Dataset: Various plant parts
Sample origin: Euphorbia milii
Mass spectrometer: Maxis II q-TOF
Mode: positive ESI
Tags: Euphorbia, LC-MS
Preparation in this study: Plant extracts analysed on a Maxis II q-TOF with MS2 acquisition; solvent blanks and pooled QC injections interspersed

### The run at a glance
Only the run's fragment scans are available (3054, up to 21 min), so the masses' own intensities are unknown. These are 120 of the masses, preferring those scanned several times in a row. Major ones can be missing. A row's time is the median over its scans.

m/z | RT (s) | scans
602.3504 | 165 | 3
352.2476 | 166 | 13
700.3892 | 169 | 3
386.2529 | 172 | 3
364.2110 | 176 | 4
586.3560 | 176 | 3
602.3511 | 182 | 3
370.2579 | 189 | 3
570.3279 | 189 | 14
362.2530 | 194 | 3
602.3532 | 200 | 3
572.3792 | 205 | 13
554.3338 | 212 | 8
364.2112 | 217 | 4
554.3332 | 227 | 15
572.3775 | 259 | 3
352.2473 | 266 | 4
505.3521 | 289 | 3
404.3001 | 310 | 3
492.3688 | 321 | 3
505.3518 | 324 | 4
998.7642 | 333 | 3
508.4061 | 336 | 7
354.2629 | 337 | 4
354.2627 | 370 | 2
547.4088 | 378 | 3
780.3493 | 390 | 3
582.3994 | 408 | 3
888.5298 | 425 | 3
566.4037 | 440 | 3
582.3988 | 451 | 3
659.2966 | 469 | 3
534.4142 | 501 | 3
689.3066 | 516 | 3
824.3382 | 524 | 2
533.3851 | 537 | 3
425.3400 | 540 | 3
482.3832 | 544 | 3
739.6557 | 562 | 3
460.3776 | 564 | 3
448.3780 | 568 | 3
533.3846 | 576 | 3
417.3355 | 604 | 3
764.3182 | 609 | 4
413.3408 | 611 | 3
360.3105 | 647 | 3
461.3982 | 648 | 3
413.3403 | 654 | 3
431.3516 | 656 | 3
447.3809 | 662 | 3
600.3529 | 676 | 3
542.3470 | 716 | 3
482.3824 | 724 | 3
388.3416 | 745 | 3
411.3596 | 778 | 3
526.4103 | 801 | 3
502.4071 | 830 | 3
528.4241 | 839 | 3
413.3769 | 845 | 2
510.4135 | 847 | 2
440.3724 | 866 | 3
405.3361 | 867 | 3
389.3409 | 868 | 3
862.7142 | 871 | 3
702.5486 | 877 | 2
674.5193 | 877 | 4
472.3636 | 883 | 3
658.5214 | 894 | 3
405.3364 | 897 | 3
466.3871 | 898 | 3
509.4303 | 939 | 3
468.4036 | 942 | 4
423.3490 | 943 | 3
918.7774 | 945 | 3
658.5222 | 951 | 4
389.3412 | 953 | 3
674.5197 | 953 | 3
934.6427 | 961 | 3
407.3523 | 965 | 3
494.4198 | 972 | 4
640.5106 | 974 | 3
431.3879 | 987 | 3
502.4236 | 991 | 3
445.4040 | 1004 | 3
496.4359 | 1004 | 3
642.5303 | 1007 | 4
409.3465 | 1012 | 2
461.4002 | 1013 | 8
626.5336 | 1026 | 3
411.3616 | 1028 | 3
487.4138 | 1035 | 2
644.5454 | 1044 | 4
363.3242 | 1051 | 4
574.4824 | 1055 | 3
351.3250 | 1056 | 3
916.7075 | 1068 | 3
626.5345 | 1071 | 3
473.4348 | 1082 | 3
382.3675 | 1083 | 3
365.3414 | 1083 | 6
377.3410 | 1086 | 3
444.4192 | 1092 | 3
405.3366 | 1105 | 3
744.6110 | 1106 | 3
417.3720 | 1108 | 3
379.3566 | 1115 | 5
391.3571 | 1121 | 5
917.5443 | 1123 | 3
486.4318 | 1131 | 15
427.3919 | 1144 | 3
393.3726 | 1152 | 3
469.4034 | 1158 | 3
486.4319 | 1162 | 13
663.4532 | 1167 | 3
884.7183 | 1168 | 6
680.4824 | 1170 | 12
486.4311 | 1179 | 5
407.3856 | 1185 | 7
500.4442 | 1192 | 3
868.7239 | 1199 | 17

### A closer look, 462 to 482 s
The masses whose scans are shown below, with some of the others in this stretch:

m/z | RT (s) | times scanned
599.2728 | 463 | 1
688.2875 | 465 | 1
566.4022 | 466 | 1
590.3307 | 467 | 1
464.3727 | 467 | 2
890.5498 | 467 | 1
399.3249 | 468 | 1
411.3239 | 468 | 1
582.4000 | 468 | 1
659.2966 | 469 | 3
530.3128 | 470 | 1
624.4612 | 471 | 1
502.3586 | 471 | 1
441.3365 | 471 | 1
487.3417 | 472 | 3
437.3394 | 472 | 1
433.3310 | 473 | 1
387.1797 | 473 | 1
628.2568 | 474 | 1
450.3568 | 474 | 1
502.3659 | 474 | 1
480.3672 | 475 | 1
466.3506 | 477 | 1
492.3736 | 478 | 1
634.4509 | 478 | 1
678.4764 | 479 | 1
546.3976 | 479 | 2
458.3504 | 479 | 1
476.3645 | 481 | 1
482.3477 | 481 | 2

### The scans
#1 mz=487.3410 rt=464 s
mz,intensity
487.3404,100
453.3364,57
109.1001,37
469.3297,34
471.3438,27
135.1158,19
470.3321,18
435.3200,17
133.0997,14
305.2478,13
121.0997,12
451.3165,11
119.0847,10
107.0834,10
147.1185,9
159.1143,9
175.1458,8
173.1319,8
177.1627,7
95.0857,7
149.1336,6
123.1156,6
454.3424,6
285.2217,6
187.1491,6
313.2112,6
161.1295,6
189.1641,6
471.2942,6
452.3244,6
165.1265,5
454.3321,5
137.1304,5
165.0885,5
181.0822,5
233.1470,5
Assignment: Composition C30H47O5+; not identified further. Estimated probability 1.00.
Annotated peaks: m/z 487.3404 precursor; m/z 469.3297 C30H45O4+ (H2O lost); m/z 451.3165 C30H43O3+ (2 H2O lost); m/z 305.2478 C20H33O2+; m/z 285.2217 C20H29O+; m/z 189.1641 C14H21+; m/z 187.1491 C14H19+; m/z 177.1627 C13H21+; m/z 175.1458 C13H19+; m/z 173.1319 C13H17+; m/z 165.1265 C11H17O+; m/z 137.1304 C10H17+; m/z 135.1158 C10H15+; m/z 123.1156 C9H15+; m/z 119.0847 C9H11+; m/z 109.1001 C8H13+; m/z 107.0834 C8H11+; m/z 95.0857 C7H11+

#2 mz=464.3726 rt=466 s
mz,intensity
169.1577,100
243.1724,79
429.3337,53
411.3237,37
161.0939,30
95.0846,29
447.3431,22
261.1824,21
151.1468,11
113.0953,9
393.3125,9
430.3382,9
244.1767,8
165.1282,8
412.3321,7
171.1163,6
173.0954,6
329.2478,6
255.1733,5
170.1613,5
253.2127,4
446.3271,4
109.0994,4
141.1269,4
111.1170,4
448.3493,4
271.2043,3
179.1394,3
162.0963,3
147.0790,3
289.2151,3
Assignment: Tentative composition C28H50NO4+. Estimated probability 0.84.
Annotated peaks: m/z 447.3431 C28H47O4+ (NH3 lost); m/z 429.3337 C28H45O3+ (H2O + NH3 lost); m/z 411.3237 C28H43O2+ (2 H2O + NH3 lost); m/z 393.3125 C28H41O+; m/z 261.1824 C17H25O2+; m/z 255.1733 C18H23O+; m/z 253.2127 C16H29O2+; m/z 243.1724 C17H23O+; m/z 173.0954 C12H13O+; m/z 171.1163 C13H15+; m/z 169.1577 C11H21O+; m/z 165.1282 C11H17O+; m/z 161.0939 C11H13O+; m/z 151.1468 C11H19+; m/z 113.0953 C7H13O+; m/z 95.0846 C7H11+

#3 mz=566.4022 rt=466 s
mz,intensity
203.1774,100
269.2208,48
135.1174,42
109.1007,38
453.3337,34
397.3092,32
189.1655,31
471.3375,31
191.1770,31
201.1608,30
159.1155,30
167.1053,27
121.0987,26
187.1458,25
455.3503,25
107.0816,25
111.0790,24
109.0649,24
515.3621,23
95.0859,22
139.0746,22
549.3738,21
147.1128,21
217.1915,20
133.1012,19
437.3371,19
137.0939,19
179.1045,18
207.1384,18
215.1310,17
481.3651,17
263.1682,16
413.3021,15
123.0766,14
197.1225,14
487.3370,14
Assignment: Losses from the precursor: NH3 to 549.3738. By mass alone: 135.1174 C10H15+, 95.0859 C7H11+. Formula: undetermined. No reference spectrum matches.

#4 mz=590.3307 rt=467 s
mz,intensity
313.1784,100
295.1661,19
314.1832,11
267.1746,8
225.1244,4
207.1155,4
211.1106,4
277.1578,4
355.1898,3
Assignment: Likely formula C32H44O9 ([M+NH4]+, ion C32H48NO9+). Estimated probability 0.97.
Annotated peaks: m/z 313.1784 C20H25O3+; m/z 295.1661 C20H23O2+; m/z 267.1746 C19H23O+; m/z 225.1244 C16H17O+

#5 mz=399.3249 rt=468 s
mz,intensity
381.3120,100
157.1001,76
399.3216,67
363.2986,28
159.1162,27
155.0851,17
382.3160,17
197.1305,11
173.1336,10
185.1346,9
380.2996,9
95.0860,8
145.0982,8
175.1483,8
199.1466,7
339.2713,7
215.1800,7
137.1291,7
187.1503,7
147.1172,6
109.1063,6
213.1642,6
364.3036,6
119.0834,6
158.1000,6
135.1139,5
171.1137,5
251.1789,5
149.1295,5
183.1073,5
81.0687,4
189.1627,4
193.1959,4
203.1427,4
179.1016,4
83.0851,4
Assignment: Composition C27H43O2+; not identified further. Estimated probability 0.99. Likely class: Steroids and steroid derivatives.
Annotated peaks: m/z 399.3216 precursor; m/z 381.3120 C27H41O+ (H2O lost); m/z 339.2713 C24H35O+ (C3H8O lost); m/z 215.1800 C16H23+; m/z 213.1642 C16H21+; m/z 203.1427 C14H19O+; m/z 199.1466 C15H19+; m/z 197.1305 C15H17+; m/z 193.1959 C14H25+; m/z 189.1627 C14H21+; m/z 175.1483 C13H19+; m/z 173.1336 C13H17+; m/z 159.1162 C12H15+; m/z 157.1001 C12H13+; m/z 155.0851 C12H11+; m/z 147.1172 C11H15+; m/z 119.0834 C9H11+; m/z 95.0860 C7H11+; m/z 83.0851 C6H11+; m/z 81.0687 C6H9+
Structure candidates, most likely first: Calcitriol, C=C1C(=CC=C2CCCC3(C)C2CCC3C(C)CCCC(C)(C)O)CC(O)CC1O as [M+H-H2O]+: 17%; CC(C)CC=CC(C)C1CCC2C3=CC4OC45CC(O)CCC5(C)C3CCC21C as [M+H]+: 5%; Tacalcitol, C=C1C(=CC=C2CCCC3(C)C2CCC3C(C)CCC(O)C(C)C)CC(O)CC1O as [M+H-H2O]+: 5%; CC(C)=CCCC(C)C1CCC2C3CC=C4CC(O)CCC4(C)C3CC(=O)C12C as [M+H]+: 4%; not listed: 69%

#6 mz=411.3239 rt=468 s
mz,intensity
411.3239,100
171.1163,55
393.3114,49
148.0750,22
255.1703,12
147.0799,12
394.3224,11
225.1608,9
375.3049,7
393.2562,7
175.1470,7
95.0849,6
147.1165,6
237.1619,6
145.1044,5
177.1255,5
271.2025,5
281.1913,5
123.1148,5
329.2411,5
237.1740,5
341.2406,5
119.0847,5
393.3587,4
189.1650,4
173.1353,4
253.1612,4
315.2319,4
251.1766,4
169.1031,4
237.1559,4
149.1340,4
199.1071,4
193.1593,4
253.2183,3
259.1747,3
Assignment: Tentative composition C28H43O2+. Estimated probability 0.59.
Annotated peaks: m/z 411.3239 precursor; m/z 393.3114 C28H41O+ (H2O lost); m/z 375.3049 C28H39+ (2 H2O lost); m/z 315.2319 C21H31O2+ (C7H12 lost); m/z 281.1913 C20H25O+; m/z 271.2025 C19H27O+; m/z 253.2183 C16H29O2+; m/z 253.1612 C18H21O+; m/z 251.1766 C19H23+; m/z 237.1619 C18H21+; m/z 225.1608 C17H21+; m/z 193.1593 C13H21O+; m/z 189.1650 C14H21+; m/z 177.1255 C12H17O+; m/z 175.1470 C13H19+; m/z 171.1163 C13H15+; m/z 147.1165 C11H15+; m/z 147.0799 C10H11O+; m/z 123.1148 C9H15+; m/z 119.0847 C9H11+; m/z 95.0849 C7H11+

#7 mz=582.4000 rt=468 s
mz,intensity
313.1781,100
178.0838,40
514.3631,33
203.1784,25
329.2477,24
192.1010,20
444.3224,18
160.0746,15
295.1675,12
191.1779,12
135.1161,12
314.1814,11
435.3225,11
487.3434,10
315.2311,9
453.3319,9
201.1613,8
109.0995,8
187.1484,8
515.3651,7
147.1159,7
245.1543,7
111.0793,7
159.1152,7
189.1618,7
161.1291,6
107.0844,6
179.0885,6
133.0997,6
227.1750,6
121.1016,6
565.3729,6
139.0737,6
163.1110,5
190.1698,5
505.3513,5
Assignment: Candidate ion formulas, none certain: C32H56NO8+ 0.41. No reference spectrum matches.

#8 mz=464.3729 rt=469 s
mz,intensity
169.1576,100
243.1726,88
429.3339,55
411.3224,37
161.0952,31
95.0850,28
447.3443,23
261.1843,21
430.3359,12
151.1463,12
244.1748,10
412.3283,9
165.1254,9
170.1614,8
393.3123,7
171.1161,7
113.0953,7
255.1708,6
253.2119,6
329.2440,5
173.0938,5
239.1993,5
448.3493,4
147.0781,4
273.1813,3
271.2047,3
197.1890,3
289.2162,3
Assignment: Tentative composition C28H50NO4+. Estimated probability 0.84.
Annotated peaks: m/z 447.3443 C28H47O4+ (NH3 lost); m/z 429.3339 C28H45O3+ (H2O + NH3 lost); m/z 411.3224 C28H43O2+ (2 H2O + NH3 lost); m/z 393.3123 C28H41O+; m/z 261.1843 C17H25O2+; m/z 255.1708 C18H23O+; m/z 243.1726 C17H23O+; m/z 239.1993 C15H27O2+; m/z 173.0938 C12H13O+; m/z 171.1161 C13H15+; m/z 169.1576 C11H21O+; m/z 165.1254 C11H17O+; m/z 161.0952 C11H13O+; m/z 151.1463 C11H19+; m/z 113.0953 C7H13O+; m/z 95.0850 C7H11+

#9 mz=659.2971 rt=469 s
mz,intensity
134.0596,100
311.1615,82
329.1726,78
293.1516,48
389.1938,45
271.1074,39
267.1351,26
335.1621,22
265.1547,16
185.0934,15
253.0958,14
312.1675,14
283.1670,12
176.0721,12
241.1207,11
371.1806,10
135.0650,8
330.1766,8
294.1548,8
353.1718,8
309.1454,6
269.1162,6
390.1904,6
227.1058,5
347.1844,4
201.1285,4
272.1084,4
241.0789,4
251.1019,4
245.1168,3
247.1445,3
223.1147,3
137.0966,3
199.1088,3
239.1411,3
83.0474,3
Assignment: Tentatively Milliamine H, CNc1ccccc1C(=O)Nc1ccccc1C(=O)OC1C(C)C2(O)C(C=C(C)C(O)C3(O)C(=O)C(C)=CC32)C2C(C)(C)C12OC(C)=O or a related isomer (C37H42N2O9, [M+H]+). Estimated probability 0.50. Likely class: Prenol lipids.
Annotated peaks: m/z 390.1904 C21H28NO6+; m/z 271.1074 C15H15N2O3+; m/z 269.1162 C17H17O3+; m/z 265.1547 C14H21N2O3+; m/z 253.0958 C15H13N2O2+; m/z 227.1058 C15H15O2+; m/z 185.0934 C8H13N2O3+; m/z 176.0721 C10H10NO2+; m/z 134.0596 C8H8NO+

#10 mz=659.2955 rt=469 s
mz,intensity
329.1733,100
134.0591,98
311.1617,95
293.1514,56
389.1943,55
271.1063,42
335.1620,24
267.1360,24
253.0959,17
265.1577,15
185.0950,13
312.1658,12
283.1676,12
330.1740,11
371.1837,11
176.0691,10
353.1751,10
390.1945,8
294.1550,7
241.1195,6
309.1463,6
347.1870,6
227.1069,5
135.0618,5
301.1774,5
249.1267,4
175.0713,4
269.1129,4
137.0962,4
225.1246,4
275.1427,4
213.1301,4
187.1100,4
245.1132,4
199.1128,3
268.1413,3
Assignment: Tentatively Milliamine H, CNc1ccccc1C(=O)Nc1ccccc1C(=O)OC1C(C)C2(O)C(C=C(C)C(O)C3(O)C(=O)C(C)=CC32)C2C(C)(C)C12OC(C)=O or a related isomer (C37H42N2O9, [M+H]+). Estimated probability 0.50. Likely class: Prenol lipids.
Annotated peaks: m/z 353.1751 C22H25O4+; m/z 347.1870 C20H27O5+; m/z 271.1063 C15H15N2O3+; m/z 265.1577 C19H21O+; m/z 253.0959 C15H13N2O2+; m/z 249.1267 C18H17O+; m/z 227.1069 C15H15O2+; m/z 185.0950 C13H13O+; m/z 176.0691 C10H10NO2+; m/z 175.0713 C6H11N2O4+; m/z 134.0591 C8H8NO+

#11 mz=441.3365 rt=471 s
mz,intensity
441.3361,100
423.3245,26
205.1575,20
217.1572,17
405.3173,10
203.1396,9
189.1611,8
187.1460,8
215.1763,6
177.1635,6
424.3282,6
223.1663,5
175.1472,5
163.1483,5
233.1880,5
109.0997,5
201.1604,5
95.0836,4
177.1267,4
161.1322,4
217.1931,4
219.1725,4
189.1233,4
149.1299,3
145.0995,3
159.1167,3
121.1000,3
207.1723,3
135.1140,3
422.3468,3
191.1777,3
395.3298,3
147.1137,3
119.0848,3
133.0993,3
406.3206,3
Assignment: Likely formula C29H44O3 ([M+H]+, ion C29H45O3+). Estimated probability 0.84. Likely class: Prenol lipids.
Annotated peaks: m/z 441.3361 precursor; m/z 423.3245 C29H43O2+ (H2O lost); m/z 405.3173 C29H41O+ (2 H2O lost); m/z 395.3298 C28H43O+ (CH2O2 lost); m/z 233.1880 C16H25O+; m/z 223.1663 C14H23O2+; m/z 219.1725 C15H23O+; m/z 217.1931 C16H25+; m/z 217.1572 C15H21O+; m/z 207.1723 C14H23O+; m/z 205.1575 C14H21O+; m/z 191.1777 C14H23+; m/z 187.1460 C14H19+; m/z 177.1635 C13H21+; m/z 177.1267 C12H17O+; m/z 175.1472 C13H19+; m/z 163.1483 C12H19+; m/z 159.1167 C12H15+; m/z 145.0995 C11H13+; m/z 119.0848 C9H11+; m/z 109.0997 C8H13+; m/z 95.0836 C7H11+

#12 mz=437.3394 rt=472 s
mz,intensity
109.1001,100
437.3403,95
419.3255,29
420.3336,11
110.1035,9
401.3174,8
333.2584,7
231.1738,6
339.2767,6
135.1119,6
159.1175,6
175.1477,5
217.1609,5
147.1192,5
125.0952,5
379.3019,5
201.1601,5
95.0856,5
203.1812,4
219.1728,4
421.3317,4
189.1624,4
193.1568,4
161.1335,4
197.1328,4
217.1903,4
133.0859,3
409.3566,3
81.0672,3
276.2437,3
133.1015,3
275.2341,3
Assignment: Tentative composition C30H45O2+. Estimated probability 0.79.
Annotated peaks: m/z 437.3403 precursor; m/z 419.3255 C30H43O+ (H2O lost); m/z 401.3174 C30H41+ (2 H2O lost); m/z 379.3019 C27H39O+ (C3H6O lost); m/z 333.2584 C25H33+; m/z 231.1738 C16H23O+; m/z 219.1728 C15H23O+; m/z 203.1812 C15H23+; m/z 193.1568 C13H21O+; m/z 189.1624 C14H21+; m/z 175.1477 C13H19+; m/z 159.1175 C12H15+; m/z 125.0952 C8H13O+; m/z 109.1001 C8H13+; m/z 95.0856 C7H11+

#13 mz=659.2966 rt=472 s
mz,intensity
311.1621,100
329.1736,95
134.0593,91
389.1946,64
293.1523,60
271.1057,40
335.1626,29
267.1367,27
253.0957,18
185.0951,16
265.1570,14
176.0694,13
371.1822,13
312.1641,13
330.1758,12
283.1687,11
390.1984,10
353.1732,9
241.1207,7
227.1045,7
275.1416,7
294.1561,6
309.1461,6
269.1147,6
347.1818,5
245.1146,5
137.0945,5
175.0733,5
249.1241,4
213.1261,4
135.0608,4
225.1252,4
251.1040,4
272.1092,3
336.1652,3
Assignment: Tentatively Milliamine H, CNc1ccccc1C(=O)Nc1ccccc1C(=O)OC1C(C)C2(O)C(C=C(C)C(O)C3(O)C(=O)C(C)=CC32)C2C(C)(C)C12OC(C)=O or a related isomer (C37H42N2O9, [M+H]+). Estimated probability 0.50. Likely class: Prenol lipids.
Annotated peaks: m/z 283.1687 C19H23O2+; m/z 271.1057 C15H15N2O3+; m/z 267.1367 C18H19O2+; m/z 253.0957 C15H13N2O2+; m/z 185.0951 C13H13O+; m/z 176.0694 C10H10NO2+; m/z 175.0733 C11H11O2+; m/z 137.0945 C9H13O+; m/z 134.0593 C8H8NO+

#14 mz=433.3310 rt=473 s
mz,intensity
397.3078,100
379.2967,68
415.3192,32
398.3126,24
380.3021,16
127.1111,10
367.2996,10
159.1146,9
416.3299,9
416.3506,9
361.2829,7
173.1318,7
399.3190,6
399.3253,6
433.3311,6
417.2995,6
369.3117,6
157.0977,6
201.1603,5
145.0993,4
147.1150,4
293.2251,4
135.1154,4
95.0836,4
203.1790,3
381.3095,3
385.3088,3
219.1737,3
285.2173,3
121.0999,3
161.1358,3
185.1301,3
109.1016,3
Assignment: Composition C27H45O4+; not identified further. A better scan would help confirm this. Estimated probability 0.98.
Annotated peaks: m/z 433.3311 precursor; m/z 417.2995 C26H41O4+ (CH4 lost); m/z 415.3192 C27H43O3+ (H2O lost); m/z 397.3078 C27H41O2+ (2 H2O lost); m/z 379.2967 C27H39O+ (3 H2O lost); m/z 369.3117 C26H41O+ (CH2O2 + H2O lost); m/z 367.2996 C26H39O+; m/z 173.1318 C13H17+; m/z 159.1146 C12H15+; m/z 147.1150 C11H15+; m/z 145.0993 C11H13+; m/z 127.1111 C8H15O+
Structure candidates for C27H44O4 [M+H]+, most likely first: Gitogenin, CC1CCC2(OC1)OC1CC3C4CCC5CC(O)C(O)CC5(C)C4CCC3(C)C1C2C: 11%; not listed: 89%

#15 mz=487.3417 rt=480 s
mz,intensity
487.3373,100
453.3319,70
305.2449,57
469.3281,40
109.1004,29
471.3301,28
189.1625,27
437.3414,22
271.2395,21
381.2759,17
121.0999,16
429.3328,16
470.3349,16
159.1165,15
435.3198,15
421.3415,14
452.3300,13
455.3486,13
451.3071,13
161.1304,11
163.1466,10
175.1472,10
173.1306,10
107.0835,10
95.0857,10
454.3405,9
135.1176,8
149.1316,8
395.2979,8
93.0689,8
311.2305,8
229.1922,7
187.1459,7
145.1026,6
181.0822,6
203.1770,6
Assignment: Tentative composition C30H47O5+. Estimated probability 0.81.
Annotated peaks: m/z 487.3373 precursor; m/z 469.3281 C30H45O4+ (H2O lost); m/z 429.3328 C28H45O3+ (C2H2O2 lost); m/z 395.2979 C27H39O2+ (C3H8O3 lost); m/z 381.2759 C26H37O2+; m/z 305.2449 C20H33O2+; m/z 271.2395 C20H31+; m/z 229.1922 C17H25+; m/z 203.1770 C15H23+; m/z 189.1625 C14H21+; m/z 187.1459 C14H19+; m/z 175.1472 C13H19+; m/z 173.1306 C13H17+; m/z 163.1466 C12H19+; m/z 159.1165 C12H15+; m/z 145.1026 C11H13+; m/z 135.1176 C10H15+; m/z 109.1004 C8H13+; m/z 107.0835 C8H11+; m/z 95.0857 C7H11+; m/z 93.0689 C7H9+

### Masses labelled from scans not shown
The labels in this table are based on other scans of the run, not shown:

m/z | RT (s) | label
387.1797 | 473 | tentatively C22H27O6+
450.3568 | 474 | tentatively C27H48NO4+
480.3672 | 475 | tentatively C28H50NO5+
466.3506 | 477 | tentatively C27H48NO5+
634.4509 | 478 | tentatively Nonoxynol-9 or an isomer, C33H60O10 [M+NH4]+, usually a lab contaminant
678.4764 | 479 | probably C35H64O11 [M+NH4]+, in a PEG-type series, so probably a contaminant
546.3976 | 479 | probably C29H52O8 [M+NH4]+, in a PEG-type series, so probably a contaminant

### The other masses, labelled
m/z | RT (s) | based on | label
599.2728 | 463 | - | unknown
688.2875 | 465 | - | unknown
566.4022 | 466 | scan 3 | unknown
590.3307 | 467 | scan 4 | probably C32H44O9 [M+NH4]+
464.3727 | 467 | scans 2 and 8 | tentatively C28H50NO4+
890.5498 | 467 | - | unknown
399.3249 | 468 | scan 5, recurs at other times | C27H43O2+ (perhaps background, or a peak's tail)
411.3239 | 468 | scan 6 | tentatively C28H43O2+
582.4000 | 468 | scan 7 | unknown
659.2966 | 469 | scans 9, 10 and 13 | tentatively Milliamine H or an isomer, C37H42N2O9 [M+H]+
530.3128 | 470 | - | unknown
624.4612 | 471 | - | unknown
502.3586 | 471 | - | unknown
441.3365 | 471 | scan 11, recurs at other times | probably C29H44O3 [M+H]+ (perhaps background, or a peak's tail)
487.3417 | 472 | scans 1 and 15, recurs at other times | C30H47O5+ (perhaps background, or a peak's tail)
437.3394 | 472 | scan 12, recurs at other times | tentatively C30H45O2+ (perhaps background, or a peak's tail)
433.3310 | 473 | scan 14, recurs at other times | probably C27H45O4+ (perhaps background, or a peak's tail)
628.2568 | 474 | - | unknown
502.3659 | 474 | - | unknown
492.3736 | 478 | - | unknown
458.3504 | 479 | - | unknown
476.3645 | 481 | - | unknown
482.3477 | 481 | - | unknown